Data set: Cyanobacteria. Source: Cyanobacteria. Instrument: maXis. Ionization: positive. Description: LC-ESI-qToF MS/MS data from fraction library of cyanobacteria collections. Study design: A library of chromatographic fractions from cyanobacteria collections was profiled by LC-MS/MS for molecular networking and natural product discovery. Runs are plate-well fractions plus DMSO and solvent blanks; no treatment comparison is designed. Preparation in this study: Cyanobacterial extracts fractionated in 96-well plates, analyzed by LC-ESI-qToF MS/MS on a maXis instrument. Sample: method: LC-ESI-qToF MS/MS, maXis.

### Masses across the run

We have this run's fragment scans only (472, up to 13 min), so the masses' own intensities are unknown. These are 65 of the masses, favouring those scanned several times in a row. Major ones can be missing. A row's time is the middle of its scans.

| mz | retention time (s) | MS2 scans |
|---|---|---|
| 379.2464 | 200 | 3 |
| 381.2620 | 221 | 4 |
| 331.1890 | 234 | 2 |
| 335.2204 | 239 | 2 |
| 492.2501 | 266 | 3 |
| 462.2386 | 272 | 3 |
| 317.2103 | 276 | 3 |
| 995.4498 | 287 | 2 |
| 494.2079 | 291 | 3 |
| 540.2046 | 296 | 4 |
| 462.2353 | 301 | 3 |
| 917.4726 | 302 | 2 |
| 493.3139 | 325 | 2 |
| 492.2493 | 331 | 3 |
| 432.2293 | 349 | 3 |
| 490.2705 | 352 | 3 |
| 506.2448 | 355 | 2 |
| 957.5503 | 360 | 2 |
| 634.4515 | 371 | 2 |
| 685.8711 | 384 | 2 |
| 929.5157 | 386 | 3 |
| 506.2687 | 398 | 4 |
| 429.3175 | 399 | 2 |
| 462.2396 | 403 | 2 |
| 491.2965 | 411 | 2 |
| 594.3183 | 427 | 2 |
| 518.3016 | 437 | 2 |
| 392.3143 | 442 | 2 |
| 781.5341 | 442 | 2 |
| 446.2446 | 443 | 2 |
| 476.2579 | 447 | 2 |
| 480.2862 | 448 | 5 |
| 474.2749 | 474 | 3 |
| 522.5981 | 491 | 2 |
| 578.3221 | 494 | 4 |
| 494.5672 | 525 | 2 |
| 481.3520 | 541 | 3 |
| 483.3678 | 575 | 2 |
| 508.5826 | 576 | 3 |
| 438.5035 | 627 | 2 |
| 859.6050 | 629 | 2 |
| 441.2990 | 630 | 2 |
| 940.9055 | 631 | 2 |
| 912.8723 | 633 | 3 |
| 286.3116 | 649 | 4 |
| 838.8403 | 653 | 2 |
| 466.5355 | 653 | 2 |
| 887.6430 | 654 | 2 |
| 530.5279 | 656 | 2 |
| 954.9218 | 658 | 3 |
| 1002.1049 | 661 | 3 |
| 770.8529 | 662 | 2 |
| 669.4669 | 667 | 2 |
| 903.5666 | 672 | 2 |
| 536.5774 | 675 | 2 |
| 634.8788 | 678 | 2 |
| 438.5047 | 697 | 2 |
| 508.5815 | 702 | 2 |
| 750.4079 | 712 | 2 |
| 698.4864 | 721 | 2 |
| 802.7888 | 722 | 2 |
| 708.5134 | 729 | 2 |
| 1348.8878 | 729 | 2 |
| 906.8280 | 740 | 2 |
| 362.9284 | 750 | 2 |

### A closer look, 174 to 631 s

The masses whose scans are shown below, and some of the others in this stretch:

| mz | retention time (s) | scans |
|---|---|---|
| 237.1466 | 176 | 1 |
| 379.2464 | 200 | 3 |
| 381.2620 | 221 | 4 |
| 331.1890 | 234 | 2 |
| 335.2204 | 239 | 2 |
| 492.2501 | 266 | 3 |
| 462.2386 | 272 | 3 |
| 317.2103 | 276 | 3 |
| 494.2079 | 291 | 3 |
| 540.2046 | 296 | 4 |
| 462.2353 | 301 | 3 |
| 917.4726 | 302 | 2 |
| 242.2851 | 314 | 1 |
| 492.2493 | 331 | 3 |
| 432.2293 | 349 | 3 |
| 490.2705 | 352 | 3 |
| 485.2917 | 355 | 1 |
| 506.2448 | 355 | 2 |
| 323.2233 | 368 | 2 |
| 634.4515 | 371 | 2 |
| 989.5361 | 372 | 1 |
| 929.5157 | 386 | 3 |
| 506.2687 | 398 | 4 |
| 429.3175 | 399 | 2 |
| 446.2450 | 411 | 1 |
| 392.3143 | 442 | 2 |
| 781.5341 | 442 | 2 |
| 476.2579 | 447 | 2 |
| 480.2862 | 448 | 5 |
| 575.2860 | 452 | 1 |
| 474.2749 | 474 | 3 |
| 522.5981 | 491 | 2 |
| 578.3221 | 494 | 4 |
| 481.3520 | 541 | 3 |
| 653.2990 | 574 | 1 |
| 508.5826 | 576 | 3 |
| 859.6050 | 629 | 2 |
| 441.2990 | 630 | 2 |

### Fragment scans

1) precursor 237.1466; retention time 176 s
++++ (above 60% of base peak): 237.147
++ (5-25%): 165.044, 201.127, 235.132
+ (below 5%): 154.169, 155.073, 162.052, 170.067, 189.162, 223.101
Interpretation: Ion formula probably C14H21O3+. A better scan would help confirm this.

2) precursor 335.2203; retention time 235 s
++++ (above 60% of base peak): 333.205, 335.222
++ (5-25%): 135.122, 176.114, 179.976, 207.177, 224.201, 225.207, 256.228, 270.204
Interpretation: Ion formula probably C20H31O4+. A better scan would help confirm this.

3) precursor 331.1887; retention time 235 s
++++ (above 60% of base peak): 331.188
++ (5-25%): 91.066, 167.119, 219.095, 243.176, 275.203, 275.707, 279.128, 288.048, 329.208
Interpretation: Ion formula probably C20H27O4+. A better scan would help confirm this.

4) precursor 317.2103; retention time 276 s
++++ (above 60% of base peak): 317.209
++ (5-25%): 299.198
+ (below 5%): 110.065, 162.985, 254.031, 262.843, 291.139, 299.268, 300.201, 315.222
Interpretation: Ion formula probably C20H29O3+. A better scan would help confirm this.

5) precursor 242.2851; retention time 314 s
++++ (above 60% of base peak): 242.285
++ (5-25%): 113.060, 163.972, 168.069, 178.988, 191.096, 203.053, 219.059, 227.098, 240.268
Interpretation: Ion formula probably C16H36N+.

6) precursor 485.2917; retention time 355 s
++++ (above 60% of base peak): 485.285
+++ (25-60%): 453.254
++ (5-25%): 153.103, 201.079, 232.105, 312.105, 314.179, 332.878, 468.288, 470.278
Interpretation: Ion formula probably C22H46O9P+. A better scan would help confirm this. Some main peaks are unassigned, so the spectrum may be mixed.

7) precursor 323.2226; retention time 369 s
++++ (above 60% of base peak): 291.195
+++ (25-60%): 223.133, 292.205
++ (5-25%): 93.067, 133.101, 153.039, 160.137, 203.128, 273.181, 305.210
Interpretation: Ion formula probably C19H31O4+. Confidence 0.60.
Fragment ions: 133.101 C10H13+ | 203.128 C10H19O4+ | 223.133 C13H19O3+ | 291.195 C18H27O3+ | 305.210 C19H29O3+

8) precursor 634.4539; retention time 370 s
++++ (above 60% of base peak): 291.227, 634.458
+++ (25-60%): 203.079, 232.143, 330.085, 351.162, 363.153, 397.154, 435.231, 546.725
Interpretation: Ion formula probably C33H64NO10+. A better scan would help confirm this. Some main peaks are unassigned, so the spectrum may be mixed.

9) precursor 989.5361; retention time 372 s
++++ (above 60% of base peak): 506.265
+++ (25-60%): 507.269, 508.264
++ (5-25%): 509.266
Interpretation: Ion formula probably C52H84Cl2N2NaO10+. Confidence 0.57.

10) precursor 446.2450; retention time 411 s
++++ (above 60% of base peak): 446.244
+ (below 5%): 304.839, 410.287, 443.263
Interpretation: Ion formula probably C24H38ClNNaO3+. Another ion of the same compound would help confirm this.

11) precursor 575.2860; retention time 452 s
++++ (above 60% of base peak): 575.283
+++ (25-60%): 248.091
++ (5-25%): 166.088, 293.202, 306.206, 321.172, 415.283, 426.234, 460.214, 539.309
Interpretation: Tentatively Malyngamide A, CCCCCCCC(CC=CCCC(=O)N(C)CC(=CCl)CC(=CC(=O)N1CC(OC)=CC1=O)OC)OC or a related isomer (C29H45ClN2O6, [M+Na]+). A better scan would help confirm this. Confidence 0.59.
Fragment ions: 166.088 C9H12NO2+ | 426.234 C21H38ClNNaO4+ | 539.309 C29H44N2NaO6+ | 575.283 C29H45ClN2NaO6+ (precursor)

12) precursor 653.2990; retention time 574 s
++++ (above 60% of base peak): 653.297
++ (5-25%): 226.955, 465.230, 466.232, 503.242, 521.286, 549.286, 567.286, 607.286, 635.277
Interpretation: Likely formula C37H40N4O7 ([M+H]+, ion C37H41N4O7+). A better scan would help confirm this. Confidence 0.73.
Fragment ions: 607.286 C36H39N4O5+ | 653.297 C37H41N4O7+ (precursor)

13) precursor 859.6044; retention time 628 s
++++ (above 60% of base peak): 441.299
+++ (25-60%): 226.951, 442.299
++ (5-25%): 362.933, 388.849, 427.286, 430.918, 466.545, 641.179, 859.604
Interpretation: The ion is C52H84NaO8+. A better scan would help confirm this.

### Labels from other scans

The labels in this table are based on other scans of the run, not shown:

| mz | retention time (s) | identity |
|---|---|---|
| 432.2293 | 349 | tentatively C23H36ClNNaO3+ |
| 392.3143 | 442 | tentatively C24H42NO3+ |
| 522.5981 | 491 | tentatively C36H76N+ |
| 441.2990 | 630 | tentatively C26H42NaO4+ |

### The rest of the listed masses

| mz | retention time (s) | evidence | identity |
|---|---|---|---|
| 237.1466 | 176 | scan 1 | tentatively C14H21O3+ |
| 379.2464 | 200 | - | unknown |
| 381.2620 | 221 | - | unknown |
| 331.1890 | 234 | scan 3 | tentatively C20H27O4+ |
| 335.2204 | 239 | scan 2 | tentatively C20H31O4+ |
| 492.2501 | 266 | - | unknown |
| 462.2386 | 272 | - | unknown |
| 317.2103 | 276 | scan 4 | tentatively C20H29O3+ |
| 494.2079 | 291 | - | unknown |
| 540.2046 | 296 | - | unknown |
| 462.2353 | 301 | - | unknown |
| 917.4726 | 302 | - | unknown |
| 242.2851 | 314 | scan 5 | tentatively C16H36N+ |
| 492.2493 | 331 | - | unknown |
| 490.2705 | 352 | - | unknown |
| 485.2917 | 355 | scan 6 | tentatively C22H46O9P+ (the spectrum may be mixed) |
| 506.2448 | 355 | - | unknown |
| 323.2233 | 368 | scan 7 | tentatively C19H31O4+ |
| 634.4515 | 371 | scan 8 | tentatively C33H64NO10+ (the spectrum may be mixed) |
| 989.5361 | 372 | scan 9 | tentatively C52H84Cl2N2NaO10+ |
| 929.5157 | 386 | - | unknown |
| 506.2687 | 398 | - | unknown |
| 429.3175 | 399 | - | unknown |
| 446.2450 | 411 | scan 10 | tentatively C24H38ClNNaO3+ |
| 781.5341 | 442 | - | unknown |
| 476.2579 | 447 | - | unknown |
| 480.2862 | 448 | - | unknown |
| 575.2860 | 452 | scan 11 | tentatively Malyngamide A or an isomer, C29H45ClN2O6 [M+Na]+ |
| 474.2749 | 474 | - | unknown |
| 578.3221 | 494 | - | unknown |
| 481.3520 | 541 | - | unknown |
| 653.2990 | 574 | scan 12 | probably C37H40N4O7 [M+H]+ |
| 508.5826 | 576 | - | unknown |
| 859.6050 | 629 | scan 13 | probably C52H84NaO8+ |